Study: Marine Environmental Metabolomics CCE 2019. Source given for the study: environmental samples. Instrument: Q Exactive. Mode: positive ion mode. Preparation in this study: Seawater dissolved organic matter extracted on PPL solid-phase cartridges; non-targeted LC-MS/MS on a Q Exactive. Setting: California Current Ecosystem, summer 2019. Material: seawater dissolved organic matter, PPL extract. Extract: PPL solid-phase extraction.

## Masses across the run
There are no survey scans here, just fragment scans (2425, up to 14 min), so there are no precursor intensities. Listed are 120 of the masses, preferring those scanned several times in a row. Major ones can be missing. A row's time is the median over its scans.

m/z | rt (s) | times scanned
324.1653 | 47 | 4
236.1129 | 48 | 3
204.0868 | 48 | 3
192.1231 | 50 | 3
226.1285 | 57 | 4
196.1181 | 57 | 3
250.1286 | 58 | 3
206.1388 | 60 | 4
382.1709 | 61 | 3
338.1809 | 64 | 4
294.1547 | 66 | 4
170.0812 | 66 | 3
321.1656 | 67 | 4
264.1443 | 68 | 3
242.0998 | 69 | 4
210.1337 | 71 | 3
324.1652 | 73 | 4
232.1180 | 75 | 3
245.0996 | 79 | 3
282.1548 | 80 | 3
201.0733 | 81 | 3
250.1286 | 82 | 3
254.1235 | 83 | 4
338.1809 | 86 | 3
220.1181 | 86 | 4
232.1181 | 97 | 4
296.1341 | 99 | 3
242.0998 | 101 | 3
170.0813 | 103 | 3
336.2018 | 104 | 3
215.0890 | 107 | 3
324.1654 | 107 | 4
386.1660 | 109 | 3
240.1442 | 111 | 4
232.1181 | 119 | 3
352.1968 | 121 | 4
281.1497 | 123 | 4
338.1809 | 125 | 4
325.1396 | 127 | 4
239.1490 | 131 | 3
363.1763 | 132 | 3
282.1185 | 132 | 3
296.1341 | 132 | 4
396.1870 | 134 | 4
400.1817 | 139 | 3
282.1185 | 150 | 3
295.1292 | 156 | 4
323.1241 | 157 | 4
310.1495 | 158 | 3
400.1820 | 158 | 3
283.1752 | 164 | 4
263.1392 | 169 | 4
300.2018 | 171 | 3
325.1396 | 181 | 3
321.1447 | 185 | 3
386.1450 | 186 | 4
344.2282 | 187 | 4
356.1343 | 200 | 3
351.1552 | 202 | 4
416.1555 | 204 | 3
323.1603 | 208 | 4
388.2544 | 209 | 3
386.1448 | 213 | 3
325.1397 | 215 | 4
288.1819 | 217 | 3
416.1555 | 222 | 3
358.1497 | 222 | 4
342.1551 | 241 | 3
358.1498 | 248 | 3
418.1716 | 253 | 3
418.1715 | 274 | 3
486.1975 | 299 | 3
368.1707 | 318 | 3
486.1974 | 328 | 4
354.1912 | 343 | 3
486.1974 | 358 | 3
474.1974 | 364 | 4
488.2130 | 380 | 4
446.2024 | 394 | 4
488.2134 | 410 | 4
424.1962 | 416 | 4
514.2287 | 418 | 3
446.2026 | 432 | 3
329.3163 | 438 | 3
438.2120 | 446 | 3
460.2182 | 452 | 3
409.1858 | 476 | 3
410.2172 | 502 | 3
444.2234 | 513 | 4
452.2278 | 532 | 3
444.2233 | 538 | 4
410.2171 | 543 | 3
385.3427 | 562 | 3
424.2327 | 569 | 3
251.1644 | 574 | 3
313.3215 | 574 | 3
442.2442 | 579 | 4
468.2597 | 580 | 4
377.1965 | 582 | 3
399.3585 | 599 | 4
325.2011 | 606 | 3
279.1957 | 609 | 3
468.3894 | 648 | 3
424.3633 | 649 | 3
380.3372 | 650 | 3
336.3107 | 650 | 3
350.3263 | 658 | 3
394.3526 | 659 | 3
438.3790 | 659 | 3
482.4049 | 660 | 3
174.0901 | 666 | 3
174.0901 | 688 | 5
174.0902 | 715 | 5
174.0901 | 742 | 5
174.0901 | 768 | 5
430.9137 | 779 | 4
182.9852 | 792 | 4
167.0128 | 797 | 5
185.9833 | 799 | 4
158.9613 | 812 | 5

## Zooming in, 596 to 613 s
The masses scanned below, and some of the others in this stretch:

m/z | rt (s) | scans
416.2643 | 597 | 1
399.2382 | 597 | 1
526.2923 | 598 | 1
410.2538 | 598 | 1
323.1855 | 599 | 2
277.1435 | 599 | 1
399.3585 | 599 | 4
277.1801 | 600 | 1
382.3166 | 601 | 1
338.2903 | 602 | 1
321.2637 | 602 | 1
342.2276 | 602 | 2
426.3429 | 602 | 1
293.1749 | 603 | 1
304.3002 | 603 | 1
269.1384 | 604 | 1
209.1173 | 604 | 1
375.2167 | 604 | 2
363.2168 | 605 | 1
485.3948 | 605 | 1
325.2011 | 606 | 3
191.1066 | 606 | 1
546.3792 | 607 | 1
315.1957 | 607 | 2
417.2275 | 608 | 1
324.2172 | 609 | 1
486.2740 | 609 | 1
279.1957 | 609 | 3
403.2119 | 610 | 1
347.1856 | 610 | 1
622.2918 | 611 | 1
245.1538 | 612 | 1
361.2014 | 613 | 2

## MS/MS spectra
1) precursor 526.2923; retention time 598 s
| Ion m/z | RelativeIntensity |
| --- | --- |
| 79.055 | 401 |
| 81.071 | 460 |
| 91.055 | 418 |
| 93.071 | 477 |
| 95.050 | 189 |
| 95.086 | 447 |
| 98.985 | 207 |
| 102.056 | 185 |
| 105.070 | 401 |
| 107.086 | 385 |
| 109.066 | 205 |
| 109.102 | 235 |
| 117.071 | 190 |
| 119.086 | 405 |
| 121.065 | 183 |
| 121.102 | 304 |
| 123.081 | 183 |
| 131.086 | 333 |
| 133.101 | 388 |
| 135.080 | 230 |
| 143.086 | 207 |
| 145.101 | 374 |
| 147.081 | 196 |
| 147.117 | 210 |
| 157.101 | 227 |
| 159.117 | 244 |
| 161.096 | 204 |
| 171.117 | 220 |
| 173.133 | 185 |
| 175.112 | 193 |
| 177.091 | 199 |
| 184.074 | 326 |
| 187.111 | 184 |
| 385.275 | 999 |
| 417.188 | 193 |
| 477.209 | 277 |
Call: Ion formula probably C27H45NO7P+.
Peak formulas, by exact mass:
- m/z 79.055 C6H7+
- m/z 81.071 C6H9+
- m/z 91.055 C7H7+
- m/z 93.071 C7H9+
- m/z 95.050 C6H7O+
- m/z 95.086 C7H11+
- m/z 98.985 H4O4P+
- m/z 102.056 C4H8NO2+
- m/z 105.070 C8H9+
- m/z 107.086 C8H11+
- m/z 109.066 C7H9O+
- m/z 109.102 C8H13+
- m/z 117.071 C9H9+
- m/z 119.086 C9H11+
- m/z 121.065 C8H9O+
- m/z 121.102 C9H13+
- m/z 123.081 C8H11O+
- m/z 131.086 C10H11+
- m/z 133.101 C10H13+
- m/z 135.080 C9H11O+
- m/z 143.086 C11H11+
- m/z 145.101 C11H13+
- m/z 147.081 C10H11O+
- m/z 147.117 C11H15+
- m/z 157.101 C12H13+
- m/z 159.117 C12H15+
- m/z 161.096 C11H13O+
- m/z 171.117 C13H15+
- m/z 173.133 C13H17+
- m/z 175.112 C12H15O+
- m/z 177.091 C11H13O2+
- m/z 184.074 C5H15NO4P+
- m/z 385.275 C25H37O3+

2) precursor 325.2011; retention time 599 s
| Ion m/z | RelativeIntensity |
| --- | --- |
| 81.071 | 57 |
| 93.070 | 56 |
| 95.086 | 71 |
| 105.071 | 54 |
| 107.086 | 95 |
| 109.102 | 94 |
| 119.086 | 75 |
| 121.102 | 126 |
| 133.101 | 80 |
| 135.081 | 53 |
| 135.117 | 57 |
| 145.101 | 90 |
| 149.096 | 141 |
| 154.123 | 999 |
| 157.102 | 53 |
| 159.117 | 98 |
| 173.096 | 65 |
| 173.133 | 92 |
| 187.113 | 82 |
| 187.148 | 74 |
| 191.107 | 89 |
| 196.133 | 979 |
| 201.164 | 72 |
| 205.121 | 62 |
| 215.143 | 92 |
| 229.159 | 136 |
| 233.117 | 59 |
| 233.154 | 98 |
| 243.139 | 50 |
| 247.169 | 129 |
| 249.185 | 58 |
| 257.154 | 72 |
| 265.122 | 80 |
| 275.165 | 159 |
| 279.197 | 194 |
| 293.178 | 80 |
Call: Ion formula C18H29O5+; adduct and structure open. A better scan would help confirm this. Much of the strong signal is not assigned to this ion.

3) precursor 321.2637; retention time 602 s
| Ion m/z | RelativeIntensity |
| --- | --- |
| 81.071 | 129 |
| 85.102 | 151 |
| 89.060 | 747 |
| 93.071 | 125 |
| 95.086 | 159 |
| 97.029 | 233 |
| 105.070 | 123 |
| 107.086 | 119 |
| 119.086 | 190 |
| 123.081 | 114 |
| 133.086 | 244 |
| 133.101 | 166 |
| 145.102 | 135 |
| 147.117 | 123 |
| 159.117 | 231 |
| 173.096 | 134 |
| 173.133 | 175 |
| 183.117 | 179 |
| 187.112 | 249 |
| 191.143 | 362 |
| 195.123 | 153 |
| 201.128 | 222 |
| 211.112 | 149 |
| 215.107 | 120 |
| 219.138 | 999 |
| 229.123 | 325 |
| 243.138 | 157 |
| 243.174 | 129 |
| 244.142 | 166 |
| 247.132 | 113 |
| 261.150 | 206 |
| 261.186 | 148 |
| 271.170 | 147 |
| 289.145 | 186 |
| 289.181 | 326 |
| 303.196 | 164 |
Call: Ion formula C17H37O5+; adduct and structure open. A better scan would help confirm this.

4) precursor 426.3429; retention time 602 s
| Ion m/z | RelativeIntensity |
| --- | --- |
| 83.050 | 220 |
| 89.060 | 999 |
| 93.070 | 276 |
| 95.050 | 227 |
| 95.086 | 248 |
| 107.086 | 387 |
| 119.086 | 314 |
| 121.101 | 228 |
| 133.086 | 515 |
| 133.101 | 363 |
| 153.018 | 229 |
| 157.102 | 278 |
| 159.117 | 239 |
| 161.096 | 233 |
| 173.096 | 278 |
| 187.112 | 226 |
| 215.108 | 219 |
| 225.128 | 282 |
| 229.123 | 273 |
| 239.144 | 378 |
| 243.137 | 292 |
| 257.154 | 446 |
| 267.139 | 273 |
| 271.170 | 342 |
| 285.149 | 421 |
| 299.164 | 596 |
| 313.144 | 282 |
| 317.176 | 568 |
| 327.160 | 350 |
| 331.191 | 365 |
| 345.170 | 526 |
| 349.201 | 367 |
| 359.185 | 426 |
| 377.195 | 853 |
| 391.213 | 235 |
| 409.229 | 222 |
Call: Tentatively CCCCCCCCCOCCOCCOCCOCCOCCOCCO or a related isomer (C21H44O7, [M+NH4]+).

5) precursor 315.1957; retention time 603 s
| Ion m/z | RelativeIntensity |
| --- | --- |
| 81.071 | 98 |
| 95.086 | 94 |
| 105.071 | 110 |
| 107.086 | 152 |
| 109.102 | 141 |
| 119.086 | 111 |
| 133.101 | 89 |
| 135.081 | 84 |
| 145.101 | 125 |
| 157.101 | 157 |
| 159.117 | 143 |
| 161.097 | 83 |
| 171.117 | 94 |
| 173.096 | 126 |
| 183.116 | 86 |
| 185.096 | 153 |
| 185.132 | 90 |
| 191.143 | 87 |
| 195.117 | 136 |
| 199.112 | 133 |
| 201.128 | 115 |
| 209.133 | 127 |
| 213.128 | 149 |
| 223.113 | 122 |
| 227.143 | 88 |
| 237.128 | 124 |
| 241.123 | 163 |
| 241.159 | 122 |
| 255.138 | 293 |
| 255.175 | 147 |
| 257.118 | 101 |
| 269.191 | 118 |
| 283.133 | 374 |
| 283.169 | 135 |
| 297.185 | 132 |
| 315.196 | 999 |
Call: Ion formula C20H27O3+; adduct and structure open.
Peak formulas, by exact mass:
- m/z 81.071 C6H9+
- m/z 95.086 C7H11+
- m/z 105.071 C8H9+
- m/z 107.086 C8H11+
- m/z 109.102 C8H13+
- m/z 119.086 C9H11+
- m/z 133.101 C10H13+
- m/z 135.081 C9H11O+
- m/z 145.101 C11H13+
- m/z 157.101 C12H13+
- m/z 159.117 C12H15+
- m/z 161.097 C11H13O+
- m/z 171.117 C13H15+
- m/z 173.096 C12H13O+
- m/z 185.096 C13H13O+
- m/z 185.132 C14H17+
- m/z 191.143 C13H19O+
- m/z 195.117 C15H15+
- m/z 199.112 C14H15O+
- m/z 201.128 C14H17O+
- m/z 209.133 C16H17+
- m/z 213.128 C15H17O+
- m/z 227.143 C16H19O+
- m/z 237.128 C17H17O+
- m/z 241.123 C16H17O2+
- m/z 241.159 C17H21O+
- m/z 255.138 C17H19O2+
- m/z 255.175 C18H23O+
- m/z 257.118 C16H17O3+
- m/z 269.191 C19H25O+
- m/z 283.169 C19H23O2+
- m/z 297.185 C20H25O2+
- m/z 315.196 C20H27O3+ (precursor)

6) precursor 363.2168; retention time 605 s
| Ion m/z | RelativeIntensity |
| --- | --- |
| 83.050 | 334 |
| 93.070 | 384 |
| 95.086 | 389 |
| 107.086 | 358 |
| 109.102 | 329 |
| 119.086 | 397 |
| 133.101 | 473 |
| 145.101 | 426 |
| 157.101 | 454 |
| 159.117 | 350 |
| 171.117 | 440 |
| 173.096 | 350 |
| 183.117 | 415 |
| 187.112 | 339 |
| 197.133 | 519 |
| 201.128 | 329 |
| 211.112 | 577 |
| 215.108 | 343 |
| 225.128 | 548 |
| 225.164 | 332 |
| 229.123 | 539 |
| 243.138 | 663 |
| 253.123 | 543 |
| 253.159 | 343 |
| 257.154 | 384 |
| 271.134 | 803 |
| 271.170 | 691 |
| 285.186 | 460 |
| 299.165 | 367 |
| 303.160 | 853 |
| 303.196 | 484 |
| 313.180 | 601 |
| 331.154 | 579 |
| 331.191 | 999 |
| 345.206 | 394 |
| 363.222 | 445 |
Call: Ion formula C21H31O5+; adduct and structure open.
Peak formulas, by exact mass:
- m/z 83.050 C5H7O+
- m/z 93.070 C7H9+
- m/z 95.086 C7H11+
- m/z 107.086 C8H11+
- m/z 109.102 C8H13+
- m/z 119.086 C9H11+
- m/z 133.101 C10H13+
- m/z 145.101 C11H13+
- m/z 157.101 C12H13+
- m/z 159.117 C12H15+
- m/z 171.117 C13H15+
- m/z 173.096 C12H13O+
- m/z 183.117 C14H15+
- m/z 187.112 C13H15O+
- m/z 197.133 C15H17+
- m/z 201.128 C14H17O+
- m/z 215.108 C14H15O2+
- m/z 225.164 C17H21+
- m/z 229.123 C15H17O2+
- m/z 243.138 C16H19O2+
- m/z 253.159 C18H21O+
- m/z 257.154 C17H21O2+
- m/z 271.170 C18H23O2+
- m/z 285.186 C19H25O2+
- m/z 299.165 C19H23O3+
- m/z 303.160 C18H23O4+
- m/z 303.196 C19H27O3+
- m/z 313.180 C20H25O3+
- m/z 331.191 C20H27O4+
- m/z 345.206 C21H29O4+
- m/z 363.222 C21H31O5+ (precursor)

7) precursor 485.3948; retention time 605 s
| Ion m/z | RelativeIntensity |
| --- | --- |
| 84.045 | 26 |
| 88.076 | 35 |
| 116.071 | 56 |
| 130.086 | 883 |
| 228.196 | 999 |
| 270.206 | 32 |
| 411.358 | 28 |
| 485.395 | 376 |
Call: Ion formula probably C27H53N2O5+.
Peak formulas, by exact mass:
- m/z 116.071 C5H10NO2+
- m/z 130.086 C6H12NO2+
- m/z 228.196 C13H26NO2+
- m/z 485.395 C27H53N2O5+ (precursor)

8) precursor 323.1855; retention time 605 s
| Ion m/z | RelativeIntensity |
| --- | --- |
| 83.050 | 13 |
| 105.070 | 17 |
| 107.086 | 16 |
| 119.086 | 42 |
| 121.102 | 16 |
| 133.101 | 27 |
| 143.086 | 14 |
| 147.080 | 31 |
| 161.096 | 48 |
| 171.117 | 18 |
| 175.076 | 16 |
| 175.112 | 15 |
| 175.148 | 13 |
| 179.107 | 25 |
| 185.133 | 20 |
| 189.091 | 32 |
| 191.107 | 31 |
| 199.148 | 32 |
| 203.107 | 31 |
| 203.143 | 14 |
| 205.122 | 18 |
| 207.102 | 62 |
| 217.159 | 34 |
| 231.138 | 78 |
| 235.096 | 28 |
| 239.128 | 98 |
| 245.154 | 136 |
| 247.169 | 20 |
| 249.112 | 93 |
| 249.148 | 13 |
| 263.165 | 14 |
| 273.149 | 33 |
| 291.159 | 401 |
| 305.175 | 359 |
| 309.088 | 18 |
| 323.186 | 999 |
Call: C18H27O5+; most likely C18H26O5 as [M+H]+. No structure assigned.
Peak formulas, by exact mass:
- m/z 105.070 C8H9+
- m/z 119.086 C9H11+
- m/z 133.101 C10H13+
- m/z 147.080 C10H11O+
- m/z 161.096 C11H13O+
- m/z 171.117 C13H15+
- m/z 179.107 C11H15O2+
- m/z 185.133 C14H17+
- m/z 189.091 C12H13O2+
- m/z 191.107 C12H15O2+
- m/z 199.148 C15H19+
- m/z 203.107 C13H15O2+
- m/z 205.122 C13H17O2+
- m/z 207.102 C12H15O3+
- m/z 217.159 C15H21O+
- m/z 231.138 C15H19O2+
- m/z 239.128 C13H19O4+
- m/z 245.154 C16H21O2+
- m/z 247.169 C16H23O2+
- m/z 273.149 C17H21O3+
- m/z 291.159 C17H23O4+
- m/z 305.175 C18H25O4+
- m/z 323.186 C18H27O5+ (precursor)

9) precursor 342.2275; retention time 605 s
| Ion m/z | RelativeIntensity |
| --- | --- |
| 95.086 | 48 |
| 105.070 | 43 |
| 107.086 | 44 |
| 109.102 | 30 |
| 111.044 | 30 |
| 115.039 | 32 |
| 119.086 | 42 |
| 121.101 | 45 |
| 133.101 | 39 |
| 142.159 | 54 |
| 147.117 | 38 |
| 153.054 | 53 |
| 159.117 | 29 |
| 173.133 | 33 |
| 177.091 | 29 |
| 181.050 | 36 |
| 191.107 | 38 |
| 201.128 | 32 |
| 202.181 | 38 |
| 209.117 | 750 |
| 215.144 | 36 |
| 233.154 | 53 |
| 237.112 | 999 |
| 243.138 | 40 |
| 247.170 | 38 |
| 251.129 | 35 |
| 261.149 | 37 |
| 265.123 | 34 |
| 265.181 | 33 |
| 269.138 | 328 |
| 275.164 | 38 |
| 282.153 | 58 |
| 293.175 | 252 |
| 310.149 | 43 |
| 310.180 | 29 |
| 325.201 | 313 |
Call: C18H32NO5+; most likely C18H28O5 as [M+NH4]+. No structure assigned.
Peak formulas, by exact mass:
- m/z 95.086 C7H11+
- m/z 105.070 C8H9+
- m/z 107.086 C8H11+
- m/z 119.086 C9H11+
- m/z 121.101 C9H13+
- m/z 209.117 C12H17O3+
- m/z 233.154 C15H21O2+
- m/z 269.138 C14H21O5+
- m/z 293.175 C17H25O4+
- m/z 325.201 C18H29O5+

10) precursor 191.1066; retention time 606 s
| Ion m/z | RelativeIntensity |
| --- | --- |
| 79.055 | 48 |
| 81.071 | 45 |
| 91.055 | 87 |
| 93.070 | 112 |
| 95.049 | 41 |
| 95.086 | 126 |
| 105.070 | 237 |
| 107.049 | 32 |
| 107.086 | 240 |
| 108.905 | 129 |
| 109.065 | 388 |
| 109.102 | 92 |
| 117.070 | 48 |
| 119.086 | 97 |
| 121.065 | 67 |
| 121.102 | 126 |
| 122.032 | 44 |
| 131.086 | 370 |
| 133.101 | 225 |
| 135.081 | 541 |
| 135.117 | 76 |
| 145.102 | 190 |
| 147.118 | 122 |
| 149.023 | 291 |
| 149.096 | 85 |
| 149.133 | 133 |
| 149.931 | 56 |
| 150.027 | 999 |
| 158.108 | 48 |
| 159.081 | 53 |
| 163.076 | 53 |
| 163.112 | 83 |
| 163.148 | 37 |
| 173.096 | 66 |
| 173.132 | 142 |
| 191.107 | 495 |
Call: Ion formula C12H15O2+; adduct and structure open.
Peak formulas, by exact mass:
- m/z 79.055 C6H7+
- m/z 81.071 C6H9+
- m/z 91.055 C7H7+
- m/z 93.070 C7H9+
- m/z 95.049 C6H7O+
- m/z 95.086 C7H11+
- m/z 105.070 C8H9+
- m/z 107.086 C8H11+
- m/z 109.065 C7H9O+
- m/z 109.102 C8H13+
- m/z 117.070 C9H9+
- m/z 119.086 C9H11+
- m/z 121.065 C8H9O+
- m/z 121.102 C9H13+
- m/z 131.086 C10H11+
- m/z 133.101 C10H13+
- m/z 135.081 C9H11O+
- m/z 135.117 C10H15+
- m/z 145.102 C11H13+
- m/z 147.118 C11H15+
- m/z 149.096 C10H13O+
- m/z 159.081 C11H11O+
- m/z 163.076 C10H11O2+
- m/z 163.112 C11H15O+
- m/z 173.096 C12H13O+
- m/z 191.107 C12H15O2+ (precursor)

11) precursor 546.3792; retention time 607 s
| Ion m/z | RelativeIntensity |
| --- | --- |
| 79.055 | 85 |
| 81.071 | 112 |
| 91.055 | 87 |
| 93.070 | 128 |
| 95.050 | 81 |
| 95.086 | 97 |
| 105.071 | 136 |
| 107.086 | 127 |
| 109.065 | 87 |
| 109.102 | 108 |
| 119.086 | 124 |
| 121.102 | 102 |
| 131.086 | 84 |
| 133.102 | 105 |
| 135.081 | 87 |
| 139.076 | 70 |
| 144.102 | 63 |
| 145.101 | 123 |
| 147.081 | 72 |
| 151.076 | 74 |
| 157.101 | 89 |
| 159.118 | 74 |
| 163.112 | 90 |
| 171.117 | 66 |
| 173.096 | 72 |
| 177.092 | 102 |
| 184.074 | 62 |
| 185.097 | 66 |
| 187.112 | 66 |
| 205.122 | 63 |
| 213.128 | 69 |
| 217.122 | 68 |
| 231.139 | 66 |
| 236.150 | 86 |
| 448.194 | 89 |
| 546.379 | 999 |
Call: Lipid: LDGTS 22:6 (C32H51NO6, [M+H]+).
Peak formulas, by exact mass:
- m/z 79.055 C6H7+
- m/z 81.071 C6H9+
- m/z 91.055 C7H7+
- m/z 93.070 C7H9+
- m/z 95.050 C6H7O+
- m/z 95.086 C7H11+
- m/z 105.071 C8H9+
- m/z 107.086 C8H11+
- m/z 109.065 C7H9O+
- m/z 109.102 C8H13+
- m/z 119.086 C9H11+
- m/z 121.102 C9H13+
- m/z 131.086 C10H11+
- m/z 133.102 C10H13+
- m/z 135.081 C9H11O+
- m/z 139.076 C8H11O2+
- m/z 144.102 C7H14NO2+
- m/z 145.101 C11H13+
- m/z 147.081 C10H11O+
- m/z 151.076 C9H11O2+
- m/z 157.101 C12H13+
- m/z 159.118 C12H15+
- m/z 163.112 C11H15O+
- m/z 171.117 C13H15+
- m/z 173.096 C12H13O+
- m/z 177.092 C11H13O2+
- m/z 185.097 C13H13O+
- m/z 187.112 C13H15O+
- m/z 205.122 C13H17O2+
- m/z 213.128 C15H17O+
- m/z 217.122 C14H17O2+
- m/z 231.139 C15H19O2+
- m/z 236.150 C10H22NO5+
- m/z 546.379 C32H52NO6+ (precursor)

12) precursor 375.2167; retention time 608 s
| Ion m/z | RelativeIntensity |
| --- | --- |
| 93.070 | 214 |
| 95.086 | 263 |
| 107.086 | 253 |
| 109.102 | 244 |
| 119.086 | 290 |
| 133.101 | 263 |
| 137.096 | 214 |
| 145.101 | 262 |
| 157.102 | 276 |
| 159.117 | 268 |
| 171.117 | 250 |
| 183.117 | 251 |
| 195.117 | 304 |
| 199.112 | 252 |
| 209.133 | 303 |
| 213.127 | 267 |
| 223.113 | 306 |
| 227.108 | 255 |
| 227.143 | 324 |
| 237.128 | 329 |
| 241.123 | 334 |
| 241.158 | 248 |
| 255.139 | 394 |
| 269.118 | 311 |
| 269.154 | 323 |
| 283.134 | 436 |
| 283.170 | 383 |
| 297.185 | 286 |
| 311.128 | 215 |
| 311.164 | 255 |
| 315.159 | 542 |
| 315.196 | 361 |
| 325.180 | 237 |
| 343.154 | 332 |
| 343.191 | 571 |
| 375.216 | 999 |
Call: Ion formula C22H31O5+; adduct and structure open.
Peak formulas, by exact mass:
- m/z 93.070 C7H9+
- m/z 95.086 C7H11+
- m/z 107.086 C8H11+
- m/z 109.102 C8H13+
- m/z 119.086 C9H11+
- m/z 133.101 C10H13+
- m/z 137.096 C9H13O+
- m/z 145.101 C11H13+
- m/z 157.102 C12H13+
- m/z 159.117 C12H15+
- m/z 171.117 C13H15+
- m/z 183.117 C14H15+
- m/z 195.117 C15H15+
- m/z 199.112 C14H15O+
- m/z 209.133 C16H17+
- m/z 213.127 C15H17O+
- m/z 227.108 C15H15O2+
- m/z 227.143 C16H19O+
- m/z 241.123 C16H17O2+
- m/z 255.139 C17H19O2+
- m/z 269.154 C18H21O2+
- m/z 283.170 C19H23O2+
- m/z 297.185 C20H25O2+
- m/z 311.164 C20H23O3+
- m/z 315.196 C20H27O3+
- m/z 325.180 C21H25O3+
- m/z 343.191 C21H27O4+
- m/z 375.216 C22H31O5+ (precursor)

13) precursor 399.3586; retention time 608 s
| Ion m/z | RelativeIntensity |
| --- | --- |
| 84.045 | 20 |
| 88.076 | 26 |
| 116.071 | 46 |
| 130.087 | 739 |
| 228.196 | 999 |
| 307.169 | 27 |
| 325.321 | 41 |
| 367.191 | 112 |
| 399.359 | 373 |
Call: C23H47N2O3+; most likely C23H46N2O3 as [M+H]+. No structure assigned. Class: Carboxylic acids and derivatives.
Peak formulas, by exact mass:
- m/z 116.071 C5H10NO2+
- m/z 130.087 C6H12NO2+
- m/z 228.196 C13H26NO2+
- m/z 325.321 C20H41N2O+
- m/z 399.359 C23H47N2O3+ (precursor)

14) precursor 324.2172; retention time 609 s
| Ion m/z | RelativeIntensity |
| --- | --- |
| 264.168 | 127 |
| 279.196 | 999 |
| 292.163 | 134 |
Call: Ion formula C18H30NO4+; adduct and structure open.
Peak formulas, by exact mass:
- m/z 279.196 C17H27O3+

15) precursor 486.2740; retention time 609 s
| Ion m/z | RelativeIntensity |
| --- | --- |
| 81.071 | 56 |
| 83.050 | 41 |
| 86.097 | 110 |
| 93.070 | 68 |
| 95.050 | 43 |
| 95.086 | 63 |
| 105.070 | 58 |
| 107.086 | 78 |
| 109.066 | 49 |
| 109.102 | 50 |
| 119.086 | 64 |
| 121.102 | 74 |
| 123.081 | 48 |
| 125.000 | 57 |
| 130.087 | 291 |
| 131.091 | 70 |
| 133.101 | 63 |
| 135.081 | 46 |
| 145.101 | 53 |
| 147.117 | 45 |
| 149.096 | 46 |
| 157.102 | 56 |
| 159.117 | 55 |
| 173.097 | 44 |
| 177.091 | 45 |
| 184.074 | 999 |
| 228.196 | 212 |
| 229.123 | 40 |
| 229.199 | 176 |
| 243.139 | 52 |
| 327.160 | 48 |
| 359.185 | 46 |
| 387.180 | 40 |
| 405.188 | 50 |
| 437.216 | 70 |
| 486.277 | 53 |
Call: Low-mass fragments fit 157.102 C12H13+, 145.101 C11H13+, 133.101 C10H13+, 130.087 C6H12NO2+, 121.102 C9H13+, 119.086 C9H11+, 109.102 C8H13+, 107.086 C8H11+, 105.070 C8H9+, 95.086 C7H11+, 93.070 C7H9+, 86.097 C5H12N+, 81.071 C6H9+.

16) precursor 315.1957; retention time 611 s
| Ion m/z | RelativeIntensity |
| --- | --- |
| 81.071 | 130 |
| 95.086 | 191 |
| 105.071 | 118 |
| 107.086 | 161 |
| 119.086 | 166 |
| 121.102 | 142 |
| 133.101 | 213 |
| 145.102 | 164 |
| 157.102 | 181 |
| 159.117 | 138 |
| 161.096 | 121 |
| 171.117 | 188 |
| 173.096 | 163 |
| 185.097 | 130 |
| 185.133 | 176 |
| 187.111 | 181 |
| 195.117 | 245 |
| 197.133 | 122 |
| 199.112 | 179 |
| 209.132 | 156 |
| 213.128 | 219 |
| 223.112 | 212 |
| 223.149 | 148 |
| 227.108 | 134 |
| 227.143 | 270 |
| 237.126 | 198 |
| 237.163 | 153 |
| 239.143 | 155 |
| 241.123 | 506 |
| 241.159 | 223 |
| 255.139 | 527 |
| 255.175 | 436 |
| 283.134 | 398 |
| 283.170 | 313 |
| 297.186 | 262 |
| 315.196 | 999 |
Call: Ion formula C20H27O3+; adduct and structure open.
Peak formulas, by exact mass:
- m/z 81.071 C6H9+
- m/z 95.086 C7H11+
- m/z 105.071 C8H9+
- m/z 107.086 C8H11+
- m/z 119.086 C9H11+
- m/z 121.102 C9H13+
- m/z 133.101 C10H13+
- m/z 145.102 C11H13+
- m/z 157.102 C12H13+
- m/z 159.117 C12H15+
- m/z 161.096 C11H13O+
- m/z 171.117 C13H15+
- m/z 185.097 C13H13O+
- m/z 185.133 C14H17+
- m/z 187.111 C13H15O+
- m/z 195.117 C15H15+
- m/z 197.133 C15H17+
- m/z 199.112 C14H15O+
- m/z 209.132 C16H17+
- m/z 213.128 C15H17O+
- m/z 223.149 C17H19+
- m/z 227.108 C15H15O2+
- m/z 227.143 C16H19O+
- m/z 239.143 C17H19O+
- m/z 241.123 C16H17O2+
- m/z 241.159 C17H21O+
- m/z 255.139 C17H19O2+
- m/z 255.175 C18H23O+
- m/z 283.170 C19H23O2+
- m/z 297.186 C20H25O2+
- m/z 315.196 C20H27O3+ (precursor)

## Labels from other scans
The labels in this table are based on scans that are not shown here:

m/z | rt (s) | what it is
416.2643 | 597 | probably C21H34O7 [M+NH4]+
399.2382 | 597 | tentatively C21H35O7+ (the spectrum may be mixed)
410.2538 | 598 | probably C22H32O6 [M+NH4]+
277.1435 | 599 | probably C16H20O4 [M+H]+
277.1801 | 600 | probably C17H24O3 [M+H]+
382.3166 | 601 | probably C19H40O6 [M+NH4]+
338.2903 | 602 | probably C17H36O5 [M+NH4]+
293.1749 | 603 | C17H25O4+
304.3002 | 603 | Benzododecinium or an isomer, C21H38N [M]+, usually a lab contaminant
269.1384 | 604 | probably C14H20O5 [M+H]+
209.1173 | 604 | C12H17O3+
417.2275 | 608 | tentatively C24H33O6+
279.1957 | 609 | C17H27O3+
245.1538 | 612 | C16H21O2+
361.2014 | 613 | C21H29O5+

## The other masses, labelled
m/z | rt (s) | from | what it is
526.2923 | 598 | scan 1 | tentatively C27H45NO7P+
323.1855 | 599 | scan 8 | probably C18H26O5 [M+H]+
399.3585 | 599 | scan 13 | probably C23H46N2O3 [M+H]+
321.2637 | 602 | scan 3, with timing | probably [M+H]+ of the molecule that gives 338.2903 (C17H36O5)
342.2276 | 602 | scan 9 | probably C18H28O5 [M+NH4]+
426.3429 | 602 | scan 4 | tentatively CCCCCCCCCOCCOCCOCCOCCOCCOCCO or an isomer, C21H44O7 [M+NH4]+, usually a lab contaminant
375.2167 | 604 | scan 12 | C22H31O5+
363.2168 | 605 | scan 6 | C21H31O5+
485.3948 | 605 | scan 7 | tentatively C27H53N2O5+
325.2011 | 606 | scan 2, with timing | probably [M+H]+ of the molecule that gives 342.2276 (C18H28O5)
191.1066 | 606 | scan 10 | C12H15O2+
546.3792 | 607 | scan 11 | LDGTS 22:6, C32H51NO6 [M+H]+
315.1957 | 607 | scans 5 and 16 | C20H27O3+
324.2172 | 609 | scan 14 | C18H30NO4+
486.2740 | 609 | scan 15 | unknown
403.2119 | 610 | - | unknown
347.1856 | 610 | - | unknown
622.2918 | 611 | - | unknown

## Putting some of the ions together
- At 602 s, 2 masses probably come from one molecule, C17H36O5: 338.2903 [M+NH4]+ and 321.2637 [M+H]+.
- At 602 s, 2 masses probably come from one molecule, C18H28O5: 342.2276 [M+NH4]+ and 325.2011 [M+H]+.